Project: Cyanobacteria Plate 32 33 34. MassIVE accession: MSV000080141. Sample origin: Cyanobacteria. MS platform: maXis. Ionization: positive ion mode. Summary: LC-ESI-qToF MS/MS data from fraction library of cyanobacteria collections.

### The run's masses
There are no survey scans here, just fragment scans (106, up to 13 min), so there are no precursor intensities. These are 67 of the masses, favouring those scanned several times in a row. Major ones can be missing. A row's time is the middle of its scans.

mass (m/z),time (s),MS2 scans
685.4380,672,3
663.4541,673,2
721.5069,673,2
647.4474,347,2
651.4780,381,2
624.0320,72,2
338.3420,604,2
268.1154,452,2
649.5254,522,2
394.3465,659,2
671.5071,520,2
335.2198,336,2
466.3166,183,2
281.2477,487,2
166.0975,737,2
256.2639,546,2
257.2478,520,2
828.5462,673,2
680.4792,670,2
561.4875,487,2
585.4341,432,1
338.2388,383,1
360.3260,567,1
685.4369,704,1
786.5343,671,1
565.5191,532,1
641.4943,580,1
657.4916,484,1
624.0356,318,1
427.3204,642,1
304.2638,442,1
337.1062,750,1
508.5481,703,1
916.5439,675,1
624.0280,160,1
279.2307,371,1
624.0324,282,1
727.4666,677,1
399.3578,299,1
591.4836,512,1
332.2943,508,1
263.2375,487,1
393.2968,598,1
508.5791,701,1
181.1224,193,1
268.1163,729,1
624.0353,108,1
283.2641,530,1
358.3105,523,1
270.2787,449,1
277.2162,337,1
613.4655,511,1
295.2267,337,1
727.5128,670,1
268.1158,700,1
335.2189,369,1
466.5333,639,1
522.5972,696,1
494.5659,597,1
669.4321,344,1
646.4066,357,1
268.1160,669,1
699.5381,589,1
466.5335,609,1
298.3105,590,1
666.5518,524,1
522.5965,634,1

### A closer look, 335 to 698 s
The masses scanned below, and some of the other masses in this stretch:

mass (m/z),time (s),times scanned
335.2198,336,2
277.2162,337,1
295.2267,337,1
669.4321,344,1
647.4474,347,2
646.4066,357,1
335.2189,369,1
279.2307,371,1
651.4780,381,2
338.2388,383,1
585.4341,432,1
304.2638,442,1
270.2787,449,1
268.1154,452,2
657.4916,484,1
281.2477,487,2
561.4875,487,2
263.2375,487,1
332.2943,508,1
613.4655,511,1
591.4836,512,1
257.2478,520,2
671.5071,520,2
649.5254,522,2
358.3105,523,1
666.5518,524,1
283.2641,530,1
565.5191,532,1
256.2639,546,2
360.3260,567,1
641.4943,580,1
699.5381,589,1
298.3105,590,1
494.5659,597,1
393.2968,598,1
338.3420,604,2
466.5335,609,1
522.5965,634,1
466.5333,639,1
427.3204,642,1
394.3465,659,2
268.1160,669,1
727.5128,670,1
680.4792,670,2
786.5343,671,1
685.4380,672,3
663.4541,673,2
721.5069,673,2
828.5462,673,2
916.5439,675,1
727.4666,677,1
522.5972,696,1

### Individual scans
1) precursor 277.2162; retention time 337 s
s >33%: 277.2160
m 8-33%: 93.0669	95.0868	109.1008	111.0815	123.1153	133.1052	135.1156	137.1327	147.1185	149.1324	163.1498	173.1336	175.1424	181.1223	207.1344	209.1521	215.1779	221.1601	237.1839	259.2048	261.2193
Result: The ion is C18H29O2+. This scan alone may not settle the call.

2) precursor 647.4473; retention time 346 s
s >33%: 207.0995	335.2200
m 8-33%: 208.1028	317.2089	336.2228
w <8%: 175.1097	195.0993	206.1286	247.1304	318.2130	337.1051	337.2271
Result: Tentative composition C36H64NaO8+.
Annotated peaks:
247.1304: C13H20NaO3+
207.0995: C10H16NaO3+

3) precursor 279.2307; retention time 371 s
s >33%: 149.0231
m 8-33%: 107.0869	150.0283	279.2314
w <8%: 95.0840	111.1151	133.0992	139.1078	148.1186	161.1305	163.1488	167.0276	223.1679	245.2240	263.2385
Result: Tentative composition C18H31O2+. This scan alone may not settle the call. Much of the strong signal is not assigned to this ion.

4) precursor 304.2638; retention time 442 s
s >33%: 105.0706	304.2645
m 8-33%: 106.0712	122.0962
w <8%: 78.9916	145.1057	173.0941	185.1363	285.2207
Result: Tentative composition C20H34NO+. This scan alone may not settle the call.
Annotated peaks:
304.2645: C20H34NO+ (precursor)
122.0962: C8H12N+
105.0706: C8H9+
Candidates for C20H33NO [M+H]+, with the chance of each:
COC1CCC2(C)C(=CCC3C2CCC2(C)C(N)CCC32)C1: 0.12
CNC1CCC2C3CCC4CC(O)C=CC4(C)C3CCC12C: 0.11
CNC1CCC2C3CCC4=CC(O)CCC4(C)C3CCC12C: 0.06
CN1CCCC2C3CC=C4CC(O)CCC4(C)C3CCC21C: 0.05
not listed: 0.66

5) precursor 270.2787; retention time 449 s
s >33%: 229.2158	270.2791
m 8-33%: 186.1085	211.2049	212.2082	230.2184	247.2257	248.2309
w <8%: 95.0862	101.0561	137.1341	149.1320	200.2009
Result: Neutral losses: C3H9N to 211.2049.

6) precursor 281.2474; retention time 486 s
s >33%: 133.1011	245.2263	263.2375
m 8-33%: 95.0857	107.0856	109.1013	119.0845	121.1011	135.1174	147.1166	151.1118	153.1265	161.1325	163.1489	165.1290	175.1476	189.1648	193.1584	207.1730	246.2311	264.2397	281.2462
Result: C18H33O2+; most likely C18H32O2 as [M+H]+. No structure assigned.
Annotated peaks:
281.2462: C18H33O2+ (precursor)
263.2375: C18H31O+ (loss of H2O)
245.2263: C18H29+ (loss of 2 H2O)
207.1730: C14H23O+ (loss of C4H10O)
193.1584: C13H21O+ (loss of C5H12O)
163.1489: C12H19+
153.1265: C10H17O+
151.1118: C10H15O+
147.1166: C11H15+
135.1174: C10H15+
133.1011: C10H13+
121.1011: C9H13+
119.0845: C9H11+
109.1013: C8H13+
107.0856: C8H11+
95.0857: C7H11+

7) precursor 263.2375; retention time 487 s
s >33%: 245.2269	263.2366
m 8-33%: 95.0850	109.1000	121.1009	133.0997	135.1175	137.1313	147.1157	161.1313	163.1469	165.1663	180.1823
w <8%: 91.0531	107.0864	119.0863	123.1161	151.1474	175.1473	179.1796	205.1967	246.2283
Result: Appears at about the same time as scan 6, and the two masses fit one molecule, C18H32O2, as [M+H]+ there and [M+H-H2O]+ here. The ion is then C18H31O+.
Annotated peaks:
263.2366: C18H31O+ (precursor)
245.2269: C18H29+ (loss of H2O)
179.1796: C13H23+ (loss of C5H8O)
175.1473: C13H19+ (loss of C5H12O)
161.1313: C12H17+
151.1474: C11H19+
147.1157: C11H15+
137.1313: C10H17+
135.1175: C10H15+
123.1161: C9H15+
121.1009: C9H13+
119.0863: C9H11+
107.0864: C8H11+
95.0850: C7H11+
91.0531: C7H7+

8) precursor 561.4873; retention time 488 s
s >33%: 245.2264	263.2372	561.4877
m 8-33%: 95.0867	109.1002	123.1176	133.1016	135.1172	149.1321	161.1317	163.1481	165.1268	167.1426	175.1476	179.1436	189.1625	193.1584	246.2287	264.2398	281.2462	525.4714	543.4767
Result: Appears at about the same time as scan 6, and together they fit one molecule, C18H32O2, as [M+H]+ there and [2M+H]+ here. So this ion is probably C36H65O4+.
Annotated peaks:
561.4877: C36H65O4+ (precursor)
543.4767: C36H63O3+ (loss of H2O)
281.2462: C18H33O2+
263.2372: C18H31O+
245.2264: C18H29+
193.1584: C13H21O+
189.1625: C14H21+
179.1436: C12H19O+
175.1476: C13H19+
167.1426: C11H19O+
165.1268: C11H17O+
163.1481: C12H19+
161.1317: C12H17+
149.1321: C11H17+
135.1172: C10H15+
133.1016: C10H13+
123.1176: C9H15+
109.1002: C8H13+

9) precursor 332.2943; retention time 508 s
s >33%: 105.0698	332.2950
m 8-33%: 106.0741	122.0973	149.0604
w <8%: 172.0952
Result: C22H38NO+; most likely C22H37NO as [M+H]+. No structure assigned.
Annotated peaks:
332.2950: C22H38NO+ (precursor)
122.0973: C8H12N+
105.0698: C8H9+
Candidates for C22H37NO [M+H]+, with the chance of each:
phenylethylamide 331, CCCCCCCCCCCCCC(=O)NCCc1ccccc1: 0.24
not listed: 0.76

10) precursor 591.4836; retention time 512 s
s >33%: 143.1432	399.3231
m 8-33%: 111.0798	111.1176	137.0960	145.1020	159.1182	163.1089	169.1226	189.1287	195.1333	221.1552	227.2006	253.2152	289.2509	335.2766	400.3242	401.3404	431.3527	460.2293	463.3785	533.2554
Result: By mass alone: 145.1020 C11H13+, 111.1176 C8H15+.

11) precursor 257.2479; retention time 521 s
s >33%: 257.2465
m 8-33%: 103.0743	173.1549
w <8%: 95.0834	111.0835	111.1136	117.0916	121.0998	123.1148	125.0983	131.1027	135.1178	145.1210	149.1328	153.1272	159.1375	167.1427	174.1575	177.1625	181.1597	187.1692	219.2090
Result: The ion is C16H33O2+. This scan alone may not settle the call.

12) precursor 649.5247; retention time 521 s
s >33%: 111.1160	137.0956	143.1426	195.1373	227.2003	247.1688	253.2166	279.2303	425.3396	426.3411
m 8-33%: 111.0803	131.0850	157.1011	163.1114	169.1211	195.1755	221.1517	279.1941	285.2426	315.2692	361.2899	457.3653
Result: By mass alone: 157.1011 C12H13+, 131.0850 C10H11+, 111.1160 C8H15+.

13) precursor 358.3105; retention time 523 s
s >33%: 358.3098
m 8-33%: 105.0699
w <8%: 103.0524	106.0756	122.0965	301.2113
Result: C24H40NO+; most likely C24H39NO as [M+H]+. No structure assigned.
Annotated peaks:
358.3098: C24H40NO+ (precursor)
122.0965: C8H12N+
105.0699: C8H9+

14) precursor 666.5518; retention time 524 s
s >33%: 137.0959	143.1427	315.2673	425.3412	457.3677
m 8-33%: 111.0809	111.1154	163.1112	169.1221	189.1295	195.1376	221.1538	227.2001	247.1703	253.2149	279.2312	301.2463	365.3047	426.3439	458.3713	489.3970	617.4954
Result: By mass alone: 111.0809 C7H11O+.

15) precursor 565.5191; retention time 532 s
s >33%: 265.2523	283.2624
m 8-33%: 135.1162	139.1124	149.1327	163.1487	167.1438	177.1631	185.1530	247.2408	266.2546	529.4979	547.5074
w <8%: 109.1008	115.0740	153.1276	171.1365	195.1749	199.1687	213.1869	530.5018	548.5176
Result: The ion is C36H69O4+.
Annotated peaks:
547.5074: C36H67O3+ (loss of H2O)
529.4979: C36H65O2+ (loss of 2 H2O)
283.2624: C18H35O2+
265.2523: C18H33O+
247.2408: C18H31+
199.1687: C12H23O2+
195.1749: C13H23O+
185.1530: C11H21O2+
177.1631: C13H21+
167.1438: C11H19O+
163.1487: C12H19+
153.1276: C10H17O+
149.1327: C11H17+
139.1124: C9H15O+
135.1162: C10H15+
109.1008: C8H13+

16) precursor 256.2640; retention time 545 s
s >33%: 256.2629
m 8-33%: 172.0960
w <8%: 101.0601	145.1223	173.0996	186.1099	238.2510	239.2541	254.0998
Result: Tentative composition C16H34NO+.

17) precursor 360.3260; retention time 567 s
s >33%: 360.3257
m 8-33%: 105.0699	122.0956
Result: C24H42NO+; most likely C24H41NO as [M+H]+. No structure assigned.
Annotated peaks:
360.3257: C24H42NO+ (precursor)
122.0956: C8H12N+
105.0699: C8H9+

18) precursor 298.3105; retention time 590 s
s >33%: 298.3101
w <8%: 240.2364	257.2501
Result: Tentative composition C19H40NO+. This scan alone may not settle the call.

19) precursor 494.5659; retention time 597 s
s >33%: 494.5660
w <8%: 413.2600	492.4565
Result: Tentative composition C34H72N+. This scan alone may not settle the call.

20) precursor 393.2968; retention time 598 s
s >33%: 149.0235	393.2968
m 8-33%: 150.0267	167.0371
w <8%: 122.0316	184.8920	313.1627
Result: The ion is C22H42NaO4+. This ion alone may not settle the call.

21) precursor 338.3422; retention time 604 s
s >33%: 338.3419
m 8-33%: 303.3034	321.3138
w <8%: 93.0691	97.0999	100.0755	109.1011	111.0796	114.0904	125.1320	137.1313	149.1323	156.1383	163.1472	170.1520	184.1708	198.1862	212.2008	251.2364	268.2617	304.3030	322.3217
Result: Tentatively the lipid FA 22:1 amide (C22H43NO, [M+H]+).
Annotated peaks:
338.3419: C22H44NO+ (precursor)
321.3138: C22H41O+ (loss of NH3)
303.3034: C22H39+ (loss of H2O + NH3)
268.2617: C17H34NO+ (loss of C5H10)
251.2364: C17H31O+ (loss of C5H13N)
212.2008: C13H26NO+
198.1862: C12H24NO+
163.1472: C12H19+
156.1383: C9H18NO+
149.1323: C11H17+
125.1320: C9H17+
114.0904: C6H12NO+
111.0796: C7H11O+
109.1011: C8H13+
100.0755: C5H10NO+
93.0691: C7H9+

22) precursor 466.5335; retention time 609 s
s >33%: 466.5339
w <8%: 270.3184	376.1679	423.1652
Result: Tentative composition C32H68N+. This scan alone may not settle the call.

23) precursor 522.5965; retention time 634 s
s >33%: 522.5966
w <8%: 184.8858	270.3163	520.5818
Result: The ion is C36H76N+.

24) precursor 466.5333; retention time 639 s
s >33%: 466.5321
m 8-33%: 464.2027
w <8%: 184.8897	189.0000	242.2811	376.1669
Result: Tentative composition C32H68N+. This scan alone may not settle the call.

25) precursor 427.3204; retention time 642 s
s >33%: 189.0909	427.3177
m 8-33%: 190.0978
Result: Tentative composition C28H43O3+. This scan alone may not settle the call.
Annotated peaks:
427.3177: C28H43O3+ (precursor)
190.0978: C12H14O2+•
189.0909: C12H13O2+

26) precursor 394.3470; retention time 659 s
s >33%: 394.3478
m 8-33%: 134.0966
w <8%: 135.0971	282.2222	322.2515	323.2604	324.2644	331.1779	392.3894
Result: [M+H]+ of C28H43N, probably DODPA, CC(C)(C)CC(C)(C)c1ccc(Nc2ccc(C(C)(C)CC(C)(C)C)cc2)cc1.
Annotated peaks:
394.3478: C28H44N+ (precursor)
323.2604: C23H33N+•
322.2515: C23H32N+ (*C(C)(C)c1ccc(Nc2ccc(C(C)(C)CC(C)(C)C)cc2)cc1)
282.2222: C20H28N+ (*c1ccc(Nc2ccc(C(C)(C)CC(C)(C)C)cc2)cc1)
134.0966: C9H12N+
Candidates for C28H43N [M+H]+, with the chance of each:
DODPA, CC(C)(C)CC(C)(C)c1ccc(Nc2ccc(C(C)(C)CC(C)(C)C)cc2)cc1: 0.71
CCCCCC(C)(C)c1ccc(Nc2ccc(C(C)(C)CCCCC)cc2)cc1: 0.12
CCC(C)(C)C(C)(C)c1ccc(Nc2ccc(C(C)(C)C(C)(C)CC)cc2)cc1: 0.04
not listed: 0.13

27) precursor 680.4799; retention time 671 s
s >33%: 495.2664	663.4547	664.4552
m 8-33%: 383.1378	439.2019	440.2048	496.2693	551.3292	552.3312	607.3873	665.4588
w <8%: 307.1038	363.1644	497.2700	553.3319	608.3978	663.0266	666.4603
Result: [M+NH4]+ of C42H63O4P, probably Tris(2,4-di-tert-butylphenyl)phosphate, CC(C)(C)c1ccc(OP(=O)(Oc2ccc(C(C)(C)C)cc2C(C)(C)C)Oc2ccc(C(C)(C)C)cc2C(C)(C)C)c(C(C)(C)C)c1. Likely class: Organic phosphoric acids and derivatives.
Annotated peaks:
663.4547: C42H64O4P+ (loss of NH3)
607.3873: C38H56O4P+ (loss of C4H11N)
551.3292: C34H48O4P+
495.2664: C30H40O4P+
439.2019: C26H32O4P+
Candidates for C42H63O4P [M+NH4]+, with the chance of each:
Tris(2,4-di-tert-butylphenyl)phosphate, CC(C)(C)c1ccc(OP(=O)(Oc2ccc(C(C)(C)C)cc2C(C)(C)C)Oc2ccc(C(C)(C)C)cc2C(C)(C)C)c(C(C)(C)C)c1: 0.79
not listed: 0.21

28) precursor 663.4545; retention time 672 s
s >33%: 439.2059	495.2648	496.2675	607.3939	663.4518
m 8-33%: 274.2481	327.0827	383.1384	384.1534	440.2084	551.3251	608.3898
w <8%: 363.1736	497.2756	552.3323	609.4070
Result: Comes out with scan 27, and the two masses fit one molecule, C42H63O4P, as [M+NH4]+ there and [M+H]+ here. [M+H]+ of Tris(2,4-di-tert-butylphenyl)phosphate (C42H63O4P); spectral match. CC(C)(C)c1ccc(OP(=O)(Oc2ccc(C(C)(C)C)cc2C(C)(C)C)Oc2ccc(C(C)(C)C)cc2C(C)(C)C)c(C(C)(C)C)c1.
Annotated peaks:
663.4518: C42H64O4P+ (precursor)
607.3939: C38H56O4P+ (loss of C4H8)
551.3251: C34H48O4P+
495.2648: C30H40O4P+
439.2059: C26H32O4P+
383.1384: C22H24O4P+

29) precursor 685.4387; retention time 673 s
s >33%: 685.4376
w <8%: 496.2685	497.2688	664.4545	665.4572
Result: Comes out with scan 27, and together they fit one molecule, C42H63O4P, as [M+NH4]+ there and [M+Na]+ here. The ion is then C42H63NaO4P+.

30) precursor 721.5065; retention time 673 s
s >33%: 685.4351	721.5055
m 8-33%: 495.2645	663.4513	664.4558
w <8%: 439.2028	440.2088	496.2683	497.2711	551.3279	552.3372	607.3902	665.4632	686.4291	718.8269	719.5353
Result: Tentative composition C44H70N2O4P+. This ion alone may not settle the call.

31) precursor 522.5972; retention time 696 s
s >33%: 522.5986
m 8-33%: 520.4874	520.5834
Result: The ion is C36H76N+. This scan alone may not settle the call.

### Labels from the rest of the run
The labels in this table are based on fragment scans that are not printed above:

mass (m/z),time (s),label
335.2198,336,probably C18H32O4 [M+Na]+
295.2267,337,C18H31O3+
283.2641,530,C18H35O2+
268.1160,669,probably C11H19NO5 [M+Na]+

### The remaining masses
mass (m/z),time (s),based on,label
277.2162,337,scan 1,probably C18H29O2+
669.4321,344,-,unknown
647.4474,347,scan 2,tentatively C36H64NaO8+
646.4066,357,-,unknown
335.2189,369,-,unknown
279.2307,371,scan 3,tentatively C18H31O2+ (the spectrum may be mixed)
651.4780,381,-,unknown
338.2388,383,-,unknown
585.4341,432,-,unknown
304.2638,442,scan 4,tentatively C20H34NO+
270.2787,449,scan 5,unknown
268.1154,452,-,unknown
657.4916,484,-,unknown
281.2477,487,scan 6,probably C18H32O2 [M+H]+
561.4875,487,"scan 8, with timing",probably [2M+H]+ of the molecule that gives 281.2477 (C18H32O2)
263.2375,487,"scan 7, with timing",probably [M+H-H2O]+ of the molecule that gives 281.2477 (C18H32O2)
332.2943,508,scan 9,probably C22H37NO [M+H]+
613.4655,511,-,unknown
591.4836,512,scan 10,unknown
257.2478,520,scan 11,probably C16H33O2+
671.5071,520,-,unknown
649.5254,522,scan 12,unknown
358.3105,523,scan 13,probably C24H39NO [M+H]+
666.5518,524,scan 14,unknown
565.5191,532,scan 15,C36H69O4+
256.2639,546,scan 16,tentatively C16H34NO+
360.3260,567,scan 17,probably C24H41NO [M+H]+
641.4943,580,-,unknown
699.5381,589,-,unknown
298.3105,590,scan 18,tentatively C19H40NO+
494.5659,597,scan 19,tentatively C34H72N+
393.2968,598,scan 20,probably C22H42NaO4+
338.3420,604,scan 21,"tentatively FA 22:1 amide, C22H43NO [M+H]+, usually a lab contaminant"
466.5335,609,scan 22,tentatively C32H68N+
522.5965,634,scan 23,probably C36H76N+
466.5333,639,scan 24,tentatively C32H68N+
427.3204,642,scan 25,tentatively C28H43O3+
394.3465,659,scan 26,"likely DODPA, C28H43N [M+H]+, usually a lab contaminant"
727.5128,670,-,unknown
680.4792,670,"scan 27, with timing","probably [M+NH4]+ of the molecule that gives 663.4541 (putatively Tris(2,4-di-tert-butylphenyl)phosphate), usually a lab contaminant"
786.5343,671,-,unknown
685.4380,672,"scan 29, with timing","probably [M+Na]+ of the molecule that gives 663.4541 (putatively Tris(2,4-di-tert-butylphenyl)phosphate), usually a lab contaminant"
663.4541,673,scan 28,"putatively Tris(2,4-di-tert-butylphenyl)phosphate, C42H63O4P [M+H]+, usually a lab contaminant"
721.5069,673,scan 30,tentatively C44H70N2O4P+
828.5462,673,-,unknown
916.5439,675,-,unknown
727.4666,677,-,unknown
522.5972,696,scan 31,probably C36H76N+

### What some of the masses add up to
- At 487 s, 3 masses probably come from one molecule, C18H32O2: 281.2477 [M+H]+, 263.2375 [M+H-H2O]+ and 561.4875 [2M+H]+.
- At 673 s, 3 masses probably come from one molecule, putatively Tris(2,4-di-tert-butylphenyl)phosphate (C42H63O4P), usually a lab contaminant: 663.4541 [M+H]+, 685.4380 [M+Na]+ and 680.4792 [M+NH4]+.